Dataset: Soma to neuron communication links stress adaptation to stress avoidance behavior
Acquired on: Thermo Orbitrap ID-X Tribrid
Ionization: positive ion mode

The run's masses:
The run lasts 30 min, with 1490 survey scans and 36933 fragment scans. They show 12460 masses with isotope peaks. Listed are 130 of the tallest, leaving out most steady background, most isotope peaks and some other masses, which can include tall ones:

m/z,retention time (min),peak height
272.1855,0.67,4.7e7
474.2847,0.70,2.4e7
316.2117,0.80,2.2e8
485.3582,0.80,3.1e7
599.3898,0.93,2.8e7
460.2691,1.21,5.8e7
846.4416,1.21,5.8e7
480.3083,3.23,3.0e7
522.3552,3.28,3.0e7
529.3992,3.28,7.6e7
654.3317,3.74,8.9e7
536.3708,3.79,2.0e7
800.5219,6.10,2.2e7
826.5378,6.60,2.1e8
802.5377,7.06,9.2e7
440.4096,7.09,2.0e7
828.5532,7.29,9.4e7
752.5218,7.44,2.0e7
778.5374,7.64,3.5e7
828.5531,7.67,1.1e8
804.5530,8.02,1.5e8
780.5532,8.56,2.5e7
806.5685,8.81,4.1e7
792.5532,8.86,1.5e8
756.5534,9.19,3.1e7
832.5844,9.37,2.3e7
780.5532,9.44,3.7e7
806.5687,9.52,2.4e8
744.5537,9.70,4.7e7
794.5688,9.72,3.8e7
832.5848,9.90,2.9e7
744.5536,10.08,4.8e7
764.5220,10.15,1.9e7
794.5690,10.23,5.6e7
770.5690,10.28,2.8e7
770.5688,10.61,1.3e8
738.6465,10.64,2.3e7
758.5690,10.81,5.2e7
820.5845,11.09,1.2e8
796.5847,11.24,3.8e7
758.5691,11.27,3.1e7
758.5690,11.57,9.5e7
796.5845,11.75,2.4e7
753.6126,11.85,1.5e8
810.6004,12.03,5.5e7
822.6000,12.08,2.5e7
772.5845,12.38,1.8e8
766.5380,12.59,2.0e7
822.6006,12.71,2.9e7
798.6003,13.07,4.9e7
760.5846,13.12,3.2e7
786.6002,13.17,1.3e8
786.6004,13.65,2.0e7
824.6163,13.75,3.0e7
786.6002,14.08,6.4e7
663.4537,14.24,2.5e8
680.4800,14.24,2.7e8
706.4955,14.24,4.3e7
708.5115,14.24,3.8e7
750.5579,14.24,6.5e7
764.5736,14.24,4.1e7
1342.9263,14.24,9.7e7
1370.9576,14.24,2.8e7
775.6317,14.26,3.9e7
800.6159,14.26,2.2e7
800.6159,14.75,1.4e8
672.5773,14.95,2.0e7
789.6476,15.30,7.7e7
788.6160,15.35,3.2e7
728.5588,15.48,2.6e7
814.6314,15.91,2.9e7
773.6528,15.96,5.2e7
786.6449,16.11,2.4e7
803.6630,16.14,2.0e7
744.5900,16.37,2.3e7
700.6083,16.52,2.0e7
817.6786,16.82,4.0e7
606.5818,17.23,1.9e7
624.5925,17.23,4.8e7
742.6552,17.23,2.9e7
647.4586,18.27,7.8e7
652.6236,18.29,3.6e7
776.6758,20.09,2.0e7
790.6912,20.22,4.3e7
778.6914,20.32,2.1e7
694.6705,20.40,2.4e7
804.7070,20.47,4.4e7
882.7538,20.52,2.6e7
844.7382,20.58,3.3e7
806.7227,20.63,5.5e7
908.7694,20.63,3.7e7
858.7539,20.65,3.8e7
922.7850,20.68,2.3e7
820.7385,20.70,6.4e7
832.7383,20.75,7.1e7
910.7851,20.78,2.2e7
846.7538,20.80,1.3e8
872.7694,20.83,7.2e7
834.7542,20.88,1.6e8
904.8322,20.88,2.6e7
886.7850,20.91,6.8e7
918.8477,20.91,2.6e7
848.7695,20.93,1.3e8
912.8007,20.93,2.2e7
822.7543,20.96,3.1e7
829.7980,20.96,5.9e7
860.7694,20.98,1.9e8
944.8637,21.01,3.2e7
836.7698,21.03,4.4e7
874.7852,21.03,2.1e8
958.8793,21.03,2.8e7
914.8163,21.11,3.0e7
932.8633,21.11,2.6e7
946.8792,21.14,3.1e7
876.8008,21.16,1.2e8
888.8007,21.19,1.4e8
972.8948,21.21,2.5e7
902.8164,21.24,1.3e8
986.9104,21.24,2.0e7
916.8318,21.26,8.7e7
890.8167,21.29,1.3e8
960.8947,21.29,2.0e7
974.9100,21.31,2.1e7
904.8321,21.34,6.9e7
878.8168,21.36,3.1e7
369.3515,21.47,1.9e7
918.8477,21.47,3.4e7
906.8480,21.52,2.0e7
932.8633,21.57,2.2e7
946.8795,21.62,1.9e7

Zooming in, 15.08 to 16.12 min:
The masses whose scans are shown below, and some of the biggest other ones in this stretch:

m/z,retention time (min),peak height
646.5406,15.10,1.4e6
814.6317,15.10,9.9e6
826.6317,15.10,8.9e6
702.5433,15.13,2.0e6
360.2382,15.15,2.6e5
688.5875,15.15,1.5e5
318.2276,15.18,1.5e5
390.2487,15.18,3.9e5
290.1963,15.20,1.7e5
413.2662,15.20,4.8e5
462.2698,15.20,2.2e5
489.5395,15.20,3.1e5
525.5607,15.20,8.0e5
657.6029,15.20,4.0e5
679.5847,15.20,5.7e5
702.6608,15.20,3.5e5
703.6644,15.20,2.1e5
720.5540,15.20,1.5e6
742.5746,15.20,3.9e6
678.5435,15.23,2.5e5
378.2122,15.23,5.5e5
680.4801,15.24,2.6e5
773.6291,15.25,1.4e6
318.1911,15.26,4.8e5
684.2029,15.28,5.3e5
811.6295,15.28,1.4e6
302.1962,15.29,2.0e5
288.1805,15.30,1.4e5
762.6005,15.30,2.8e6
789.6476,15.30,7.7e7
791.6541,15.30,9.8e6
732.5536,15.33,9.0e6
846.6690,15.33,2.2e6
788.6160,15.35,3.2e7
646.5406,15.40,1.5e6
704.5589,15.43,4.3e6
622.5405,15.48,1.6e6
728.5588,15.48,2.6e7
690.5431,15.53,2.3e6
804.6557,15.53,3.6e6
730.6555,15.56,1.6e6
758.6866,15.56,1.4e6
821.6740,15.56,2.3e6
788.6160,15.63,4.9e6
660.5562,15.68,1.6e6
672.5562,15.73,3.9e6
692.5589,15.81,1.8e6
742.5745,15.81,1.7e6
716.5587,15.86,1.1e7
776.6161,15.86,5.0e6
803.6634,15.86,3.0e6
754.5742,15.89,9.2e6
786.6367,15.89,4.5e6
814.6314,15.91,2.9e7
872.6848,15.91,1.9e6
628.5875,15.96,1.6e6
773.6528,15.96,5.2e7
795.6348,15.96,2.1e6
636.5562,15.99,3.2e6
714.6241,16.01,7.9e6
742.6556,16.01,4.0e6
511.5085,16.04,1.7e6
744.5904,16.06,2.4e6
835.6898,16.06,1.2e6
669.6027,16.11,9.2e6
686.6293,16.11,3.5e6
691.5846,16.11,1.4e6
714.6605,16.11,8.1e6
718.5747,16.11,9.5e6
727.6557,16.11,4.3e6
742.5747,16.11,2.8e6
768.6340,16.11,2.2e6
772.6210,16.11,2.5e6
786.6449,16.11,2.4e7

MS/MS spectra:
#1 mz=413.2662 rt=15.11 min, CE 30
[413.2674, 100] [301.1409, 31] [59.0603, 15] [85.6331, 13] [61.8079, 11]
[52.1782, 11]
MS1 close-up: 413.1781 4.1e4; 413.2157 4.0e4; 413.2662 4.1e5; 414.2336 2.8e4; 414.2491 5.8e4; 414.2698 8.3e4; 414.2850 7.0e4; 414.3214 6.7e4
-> The ion is C24H38NaO4+. A better scan would help confirm this.

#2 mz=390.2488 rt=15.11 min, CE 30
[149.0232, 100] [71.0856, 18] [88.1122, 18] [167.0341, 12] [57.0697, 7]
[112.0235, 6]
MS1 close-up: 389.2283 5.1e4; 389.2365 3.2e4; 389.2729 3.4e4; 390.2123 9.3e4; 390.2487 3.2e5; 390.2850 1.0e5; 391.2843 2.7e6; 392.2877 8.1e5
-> Low-mass fragments fit 88.1122 C5H14N+, 71.0856 C5H11+, 57.0697 C4H9+.

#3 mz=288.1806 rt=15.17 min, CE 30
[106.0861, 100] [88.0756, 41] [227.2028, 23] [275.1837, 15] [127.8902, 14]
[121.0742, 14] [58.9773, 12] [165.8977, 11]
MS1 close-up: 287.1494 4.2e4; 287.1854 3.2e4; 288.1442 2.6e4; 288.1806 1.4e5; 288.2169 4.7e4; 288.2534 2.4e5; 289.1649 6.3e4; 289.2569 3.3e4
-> Best ion formula, uncertain: C14H26NO5+. A better scan would help confirm this. Estimated probability 0.88. The spectrum may be mixed.
Assigned peaks:
  88.0756: C4H10NO+
  106.0861: C4H12NO2+

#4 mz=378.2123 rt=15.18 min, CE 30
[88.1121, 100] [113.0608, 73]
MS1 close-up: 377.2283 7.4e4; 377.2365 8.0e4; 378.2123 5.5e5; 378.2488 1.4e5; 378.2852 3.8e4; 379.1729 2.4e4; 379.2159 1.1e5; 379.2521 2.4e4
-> The ion is C17H32NO8+. A better scan would help confirm this. Estimated probability 0.96.

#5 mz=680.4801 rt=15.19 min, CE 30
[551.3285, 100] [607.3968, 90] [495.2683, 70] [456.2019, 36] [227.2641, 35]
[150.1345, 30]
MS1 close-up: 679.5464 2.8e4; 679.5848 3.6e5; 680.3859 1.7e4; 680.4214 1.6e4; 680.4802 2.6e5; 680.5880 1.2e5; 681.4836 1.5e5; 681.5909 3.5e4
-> Best ion formula, uncertain: C42H67NO4P+. A better scan would help confirm this.

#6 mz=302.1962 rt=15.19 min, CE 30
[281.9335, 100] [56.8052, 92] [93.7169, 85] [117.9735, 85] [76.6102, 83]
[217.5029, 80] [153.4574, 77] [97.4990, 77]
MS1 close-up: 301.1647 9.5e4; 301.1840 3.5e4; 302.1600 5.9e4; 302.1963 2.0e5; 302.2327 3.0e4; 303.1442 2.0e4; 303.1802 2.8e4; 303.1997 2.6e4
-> Best ion formula, uncertain: C15H28NO5+. A better scan would help confirm this. Some main peaks are unassigned, so the spectrum may be mixed.

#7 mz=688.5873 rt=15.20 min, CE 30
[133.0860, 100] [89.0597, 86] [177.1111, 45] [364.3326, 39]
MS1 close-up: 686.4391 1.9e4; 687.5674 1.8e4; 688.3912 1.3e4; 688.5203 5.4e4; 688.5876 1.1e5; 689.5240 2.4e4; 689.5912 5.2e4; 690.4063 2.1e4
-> Best ion formula, uncertain: C43H78NO5+. A better scan would help confirm this. Estimated probability 0.83.

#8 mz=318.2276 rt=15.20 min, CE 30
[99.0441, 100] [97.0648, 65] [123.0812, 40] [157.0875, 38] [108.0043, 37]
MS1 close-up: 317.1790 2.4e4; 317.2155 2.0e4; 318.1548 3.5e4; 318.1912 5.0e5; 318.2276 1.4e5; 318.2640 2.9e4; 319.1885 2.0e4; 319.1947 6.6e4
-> Best ion formula, uncertain: C16H32NO5+. A better scan would help confirm this. Estimated probability 0.86. The spectrum may be mixed.
Assigned peaks:
  97.0648: C6H9O+
  99.0441: C5H7O2+
  123.0812: C8H11O+
  157.0875: C11H11N+•

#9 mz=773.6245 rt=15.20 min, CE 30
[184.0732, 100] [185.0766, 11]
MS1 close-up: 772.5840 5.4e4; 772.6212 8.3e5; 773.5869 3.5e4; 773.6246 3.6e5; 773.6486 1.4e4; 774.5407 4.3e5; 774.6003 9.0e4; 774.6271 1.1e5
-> Probably PC O-36:2, C44H86NO7P, as [M+H]+. What was isolated is the M+1 isotope of that ion. Estimated probability 0.90.

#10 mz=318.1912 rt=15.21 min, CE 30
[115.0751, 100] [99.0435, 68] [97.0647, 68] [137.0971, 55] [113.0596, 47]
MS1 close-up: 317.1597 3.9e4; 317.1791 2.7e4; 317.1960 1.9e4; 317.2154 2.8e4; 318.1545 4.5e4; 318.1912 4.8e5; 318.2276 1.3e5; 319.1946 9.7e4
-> Best ion formula, uncertain: C15H28NO6+. A better scan would help confirm this. Estimated probability 0.89.
Assigned peaks:
  97.0647: C6H9O+
  99.0435: C5H7O2+
  113.0596: C6H9O2+
  115.0751: C6H11O2+

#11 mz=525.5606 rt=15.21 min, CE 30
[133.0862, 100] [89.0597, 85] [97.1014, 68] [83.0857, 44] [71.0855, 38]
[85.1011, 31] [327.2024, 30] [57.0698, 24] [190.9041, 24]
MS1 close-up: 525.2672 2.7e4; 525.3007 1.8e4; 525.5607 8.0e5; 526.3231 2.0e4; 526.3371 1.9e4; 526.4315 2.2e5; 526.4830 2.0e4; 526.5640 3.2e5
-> Low-mass fragments fit 97.1014 C7H13+, 89.0597 C4H9O2+, 85.1011 C6H13+, 83.0857 C6H11+, 71.0855 C5H11+, 57.0698 C4H9+. Possible markers: 89.0597 (polyethylene glycol unit).

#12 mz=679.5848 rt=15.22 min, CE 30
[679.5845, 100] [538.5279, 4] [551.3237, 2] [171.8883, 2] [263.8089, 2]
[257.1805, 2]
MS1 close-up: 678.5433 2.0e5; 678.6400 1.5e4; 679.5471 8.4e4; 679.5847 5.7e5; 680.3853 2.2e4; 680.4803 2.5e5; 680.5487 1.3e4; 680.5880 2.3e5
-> Best ion formula, uncertain: C40H80NaO6+. Another ion of the same compound would help confirm this.

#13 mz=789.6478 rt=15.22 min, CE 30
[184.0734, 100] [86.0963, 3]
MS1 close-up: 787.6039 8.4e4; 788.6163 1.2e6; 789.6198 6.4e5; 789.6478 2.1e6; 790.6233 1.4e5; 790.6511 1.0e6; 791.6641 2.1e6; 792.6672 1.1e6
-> Best ion formula, uncertain: C44H90N2O7P+. Estimated probability 0.78.
Assigned peaks:
  184.0734: C5H15NO4P+

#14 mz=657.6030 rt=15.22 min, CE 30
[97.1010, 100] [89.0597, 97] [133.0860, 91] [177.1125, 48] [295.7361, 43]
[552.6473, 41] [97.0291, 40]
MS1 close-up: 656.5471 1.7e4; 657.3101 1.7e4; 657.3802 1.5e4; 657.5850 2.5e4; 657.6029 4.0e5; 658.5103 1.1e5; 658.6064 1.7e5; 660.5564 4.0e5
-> Best ion formula, uncertain: C40H81O6+. Estimated probability 0.76.
Assigned peaks:
  97.0291: C5H5O2+
  97.1010: C7H13+
Structure candidates for C40H80O6 [M+H]+, most likely first:
  CCCCCCCCCCCCOCCOCCOCCOCCCC(=O)OCCCCCCCCCCCCCCCC(C)C: 0.10
  CCCCCCCCCCCCCCCCOCCOCCOCCOCCOC(=O)CCCCCCCCCCCCCCC: 0.04
  other: 0.86

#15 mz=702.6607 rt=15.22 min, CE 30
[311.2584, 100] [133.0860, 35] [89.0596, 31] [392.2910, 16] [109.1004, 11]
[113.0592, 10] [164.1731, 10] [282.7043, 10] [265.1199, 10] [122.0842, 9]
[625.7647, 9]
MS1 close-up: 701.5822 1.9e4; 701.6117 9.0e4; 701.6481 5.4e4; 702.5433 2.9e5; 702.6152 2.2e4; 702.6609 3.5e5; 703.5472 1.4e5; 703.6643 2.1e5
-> Low-mass fragments fit 133.0860 C6H13O3+, 113.0592 C6H9O2+, 89.0596 C4H9O2+. Possible markers: 133.0860 (polyethylene glycol unit), 89.0596 (polyethylene glycol unit).

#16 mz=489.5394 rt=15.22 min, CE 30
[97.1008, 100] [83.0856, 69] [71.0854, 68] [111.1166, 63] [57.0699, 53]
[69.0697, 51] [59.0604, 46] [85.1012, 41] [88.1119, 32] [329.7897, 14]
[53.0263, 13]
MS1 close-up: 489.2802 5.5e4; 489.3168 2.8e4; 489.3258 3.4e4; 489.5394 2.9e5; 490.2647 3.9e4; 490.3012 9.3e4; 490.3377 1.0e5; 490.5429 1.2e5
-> Low-mass fragments fit 111.1166 C8H15+, 97.1008 C7H13+, 88.1119 C5H14N+, 85.1012 C6H13+, 83.0856 C6H11+, 71.0854 C5H11+, 69.0697 C5H9+, 59.0604 C2H7N2+, 57.0699 C4H9+. The spectrum may be mixed.

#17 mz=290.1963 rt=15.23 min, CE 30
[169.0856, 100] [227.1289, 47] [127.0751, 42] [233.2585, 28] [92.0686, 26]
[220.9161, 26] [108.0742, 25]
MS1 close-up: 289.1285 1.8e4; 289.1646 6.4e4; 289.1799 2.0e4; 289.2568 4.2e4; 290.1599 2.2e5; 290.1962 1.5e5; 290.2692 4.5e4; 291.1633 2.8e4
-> Best ion formula, uncertain: C14H28NO5+. A better scan would help confirm this. Some main peaks are unassigned, so the spectrum may be mixed. The spectrum may be mixed.

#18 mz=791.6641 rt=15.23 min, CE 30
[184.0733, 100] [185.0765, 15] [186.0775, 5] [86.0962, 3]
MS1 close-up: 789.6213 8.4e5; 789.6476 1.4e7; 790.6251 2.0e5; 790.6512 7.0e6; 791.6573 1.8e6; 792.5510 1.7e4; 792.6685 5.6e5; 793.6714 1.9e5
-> Best ion formula, uncertain: C44H92N2O7P+. Estimated probability 0.72.
Assigned peaks:
  184.0733: C5H15NO4P+

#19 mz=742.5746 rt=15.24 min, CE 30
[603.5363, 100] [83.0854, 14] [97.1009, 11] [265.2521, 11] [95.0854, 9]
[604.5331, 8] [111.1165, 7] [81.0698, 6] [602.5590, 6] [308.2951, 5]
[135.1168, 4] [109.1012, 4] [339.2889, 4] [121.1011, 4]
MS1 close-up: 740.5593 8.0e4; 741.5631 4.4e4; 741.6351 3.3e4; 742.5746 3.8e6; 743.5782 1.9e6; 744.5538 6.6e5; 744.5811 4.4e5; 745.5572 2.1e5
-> Best ion formula, uncertain: C42H81NO7P+.

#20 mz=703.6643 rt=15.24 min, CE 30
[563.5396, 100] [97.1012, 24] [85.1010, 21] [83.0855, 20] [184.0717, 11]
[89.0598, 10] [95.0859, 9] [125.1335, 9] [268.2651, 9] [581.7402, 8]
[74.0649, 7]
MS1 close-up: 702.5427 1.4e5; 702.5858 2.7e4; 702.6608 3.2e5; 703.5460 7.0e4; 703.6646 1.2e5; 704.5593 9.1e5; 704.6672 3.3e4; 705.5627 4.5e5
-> Low-mass fragments fit 97.1012 C7H13+, 89.0598 C4H9O2+, 85.1010 C6H13+, 83.0855 C6H11+.

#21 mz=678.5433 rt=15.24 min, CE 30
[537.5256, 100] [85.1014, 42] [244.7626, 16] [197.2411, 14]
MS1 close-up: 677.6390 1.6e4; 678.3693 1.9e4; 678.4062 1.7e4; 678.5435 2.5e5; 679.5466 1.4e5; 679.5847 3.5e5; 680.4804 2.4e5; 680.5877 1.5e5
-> Best ion formula, uncertain: C37H77NO7P+.

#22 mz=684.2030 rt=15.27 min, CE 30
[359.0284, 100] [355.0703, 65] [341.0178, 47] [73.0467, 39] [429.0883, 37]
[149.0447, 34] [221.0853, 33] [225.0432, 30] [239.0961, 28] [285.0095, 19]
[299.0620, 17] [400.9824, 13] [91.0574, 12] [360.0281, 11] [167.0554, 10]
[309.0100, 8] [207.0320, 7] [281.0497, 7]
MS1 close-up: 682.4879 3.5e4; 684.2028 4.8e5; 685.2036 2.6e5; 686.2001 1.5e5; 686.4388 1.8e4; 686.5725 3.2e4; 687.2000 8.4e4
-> Likely siloxane background ion. Estimated probability 0.95.

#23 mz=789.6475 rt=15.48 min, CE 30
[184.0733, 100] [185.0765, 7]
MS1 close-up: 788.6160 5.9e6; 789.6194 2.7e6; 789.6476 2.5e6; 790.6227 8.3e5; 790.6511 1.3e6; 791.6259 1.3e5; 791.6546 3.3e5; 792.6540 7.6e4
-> Best ion formula, uncertain: C44H90N2O7P+. Estimated probability 0.78. The spectrum may be mixed.
Assigned peaks:
  184.0733: C5H15NO4P+

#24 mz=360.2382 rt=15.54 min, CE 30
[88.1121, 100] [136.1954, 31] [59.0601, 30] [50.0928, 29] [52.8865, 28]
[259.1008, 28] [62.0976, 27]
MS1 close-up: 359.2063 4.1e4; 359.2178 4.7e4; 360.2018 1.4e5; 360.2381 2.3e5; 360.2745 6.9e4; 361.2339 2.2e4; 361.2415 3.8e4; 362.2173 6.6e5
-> The ion is C18H34NO6+. A better scan would help confirm this. Some main peaks are unassigned, so the spectrum may be mixed. The spectrum may be mixed.

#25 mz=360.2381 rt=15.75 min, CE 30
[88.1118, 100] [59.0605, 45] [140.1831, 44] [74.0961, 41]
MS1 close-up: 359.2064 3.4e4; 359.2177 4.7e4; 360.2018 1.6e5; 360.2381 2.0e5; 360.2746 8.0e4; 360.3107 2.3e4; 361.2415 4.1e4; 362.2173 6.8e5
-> Best ion formula, uncertain: C18H34NO6+. Another ion of the same compound would help confirm this. Estimated probability 0.88. The spectrum may be mixed.
Assigned peaks:
  74.0961: C4H12N+
  88.1118: C5H14N+

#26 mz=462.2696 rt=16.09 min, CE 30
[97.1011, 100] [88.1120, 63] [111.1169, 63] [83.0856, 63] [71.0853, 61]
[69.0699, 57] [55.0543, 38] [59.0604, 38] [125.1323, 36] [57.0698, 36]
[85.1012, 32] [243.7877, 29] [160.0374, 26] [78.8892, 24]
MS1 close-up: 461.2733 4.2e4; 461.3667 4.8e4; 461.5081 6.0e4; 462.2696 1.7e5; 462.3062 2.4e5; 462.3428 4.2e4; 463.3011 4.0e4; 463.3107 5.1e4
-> Low-mass fragments fit 125.1323 C9H17+, 111.1169 C8H15+, 97.1011 C7H13+, 88.1120 C5H14N+, 85.1012 C6H13+, 83.0856 C6H11+, 71.0853 C5H11+, 69.0699 C5H9+, 59.0604 C2H7N2+, 57.0698 C4H9+, 55.0543 C4H7+. The spectrum may be mixed.

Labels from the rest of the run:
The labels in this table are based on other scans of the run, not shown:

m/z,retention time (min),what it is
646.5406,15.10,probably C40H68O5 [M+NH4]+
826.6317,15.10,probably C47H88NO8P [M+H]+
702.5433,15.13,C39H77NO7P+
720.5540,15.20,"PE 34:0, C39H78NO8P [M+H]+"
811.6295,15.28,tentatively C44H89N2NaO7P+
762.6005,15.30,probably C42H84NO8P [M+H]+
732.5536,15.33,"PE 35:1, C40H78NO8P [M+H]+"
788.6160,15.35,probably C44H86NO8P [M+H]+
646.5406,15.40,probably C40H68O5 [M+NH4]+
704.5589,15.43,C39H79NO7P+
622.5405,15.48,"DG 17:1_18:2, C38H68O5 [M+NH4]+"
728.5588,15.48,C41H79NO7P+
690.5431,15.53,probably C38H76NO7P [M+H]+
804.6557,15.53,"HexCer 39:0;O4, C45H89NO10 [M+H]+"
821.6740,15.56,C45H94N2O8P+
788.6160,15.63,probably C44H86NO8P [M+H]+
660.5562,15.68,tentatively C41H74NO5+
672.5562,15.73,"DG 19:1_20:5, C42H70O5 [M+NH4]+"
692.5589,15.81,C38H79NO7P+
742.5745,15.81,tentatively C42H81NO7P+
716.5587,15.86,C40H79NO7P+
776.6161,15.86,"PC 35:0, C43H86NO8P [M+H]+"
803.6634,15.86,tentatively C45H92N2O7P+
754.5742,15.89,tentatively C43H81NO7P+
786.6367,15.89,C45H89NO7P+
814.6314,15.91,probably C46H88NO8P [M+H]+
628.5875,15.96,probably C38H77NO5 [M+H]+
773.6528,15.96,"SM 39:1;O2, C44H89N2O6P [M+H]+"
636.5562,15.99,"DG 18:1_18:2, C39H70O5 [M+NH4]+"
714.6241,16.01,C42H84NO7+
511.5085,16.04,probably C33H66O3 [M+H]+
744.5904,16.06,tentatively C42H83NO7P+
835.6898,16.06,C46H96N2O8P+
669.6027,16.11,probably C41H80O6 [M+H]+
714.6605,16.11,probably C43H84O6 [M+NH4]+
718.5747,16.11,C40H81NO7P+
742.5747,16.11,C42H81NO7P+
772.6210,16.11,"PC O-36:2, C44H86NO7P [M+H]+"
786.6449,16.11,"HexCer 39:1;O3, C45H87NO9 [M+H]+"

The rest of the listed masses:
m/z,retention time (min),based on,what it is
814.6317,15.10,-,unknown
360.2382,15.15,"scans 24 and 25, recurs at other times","probably C18H34NO6+ (the spectrum may be mixed) (perhaps background, or a peak's tail)"
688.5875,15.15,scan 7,tentatively C43H78NO5+
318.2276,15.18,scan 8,tentatively C16H32NO5+ (the spectrum may be mixed)
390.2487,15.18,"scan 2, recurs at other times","unknown (perhaps background, or a peak's tail)"
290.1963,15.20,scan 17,tentatively C14H28NO5+ (the spectrum may be mixed)
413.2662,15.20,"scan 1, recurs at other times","probably C24H38NaO4+ (perhaps background, or a peak's tail)"
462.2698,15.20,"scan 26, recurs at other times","unknown (perhaps background, or a peak's tail)"
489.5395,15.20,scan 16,unknown
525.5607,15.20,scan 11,unknown
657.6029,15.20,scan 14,tentatively C40H81O6+
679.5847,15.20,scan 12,tentatively C40H80NaO6+
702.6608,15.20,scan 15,unknown
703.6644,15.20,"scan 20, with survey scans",probably an isotope peak of 702.6608
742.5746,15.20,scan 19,tentatively C42H81NO7P+
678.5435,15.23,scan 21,tentatively C37H77NO7P+
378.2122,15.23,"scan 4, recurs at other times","probably C17H32NO8+ (perhaps background, or a peak's tail)"
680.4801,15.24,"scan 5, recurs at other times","tentatively C42H67NO4P+ (perhaps background, or a peak's tail)"
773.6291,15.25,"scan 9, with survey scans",probably an isotope peak of 772.6255
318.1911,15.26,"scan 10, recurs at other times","tentatively C15H28NO6+ (perhaps background, or a peak's tail)"
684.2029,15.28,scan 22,probably a siloxane background ion
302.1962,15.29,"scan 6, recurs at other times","tentatively C15H28NO5+ (the spectrum may be mixed) (perhaps background, or a peak's tail)"
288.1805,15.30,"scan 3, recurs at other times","tentatively C14H26NO5+ (the spectrum may be mixed) (perhaps background, or a peak's tail)"
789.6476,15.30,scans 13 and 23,tentatively C44H90N2O7P+
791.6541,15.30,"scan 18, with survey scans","probably an isotope peak of 789.6476, and not the ion that its scan alone suggests"
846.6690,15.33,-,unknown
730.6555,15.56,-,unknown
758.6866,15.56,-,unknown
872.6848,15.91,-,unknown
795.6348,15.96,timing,probably [M+Na]+ of the molecule that gives 773.6528 (SM 39:1;O2)
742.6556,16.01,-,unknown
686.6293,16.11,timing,probably [M+NH4]+ of the molecule that gives 669.6027 (C41H80O6)
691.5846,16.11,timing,probably [M+Na]+ of the molecule that gives 669.6027 (C41H80O6)
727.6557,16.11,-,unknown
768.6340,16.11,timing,probably [M+H-H2O]+ of the molecule that gives 786.6449 (HexCer 39:1;O3)

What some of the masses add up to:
- At 15.96 min, 2 masses probably come from one molecule, SM 39:1;O2 (C44H89N2O6P): 773.6528 [M+H]+ and 795.6348 [M+Na]+.
- At 16.11 min, 2 masses probably come from one molecule, HexCer 39:1;O3 (C45H87NO9): 786.6449 [M+H]+ and 768.6340 [M+H-H2O]+.
- At 16.11 min, 3 masses probably come from one molecule, C41H80O6: 669.6027 [M+H]+, 691.5846 [M+Na]+ and 686.6293 [M+NH4]+.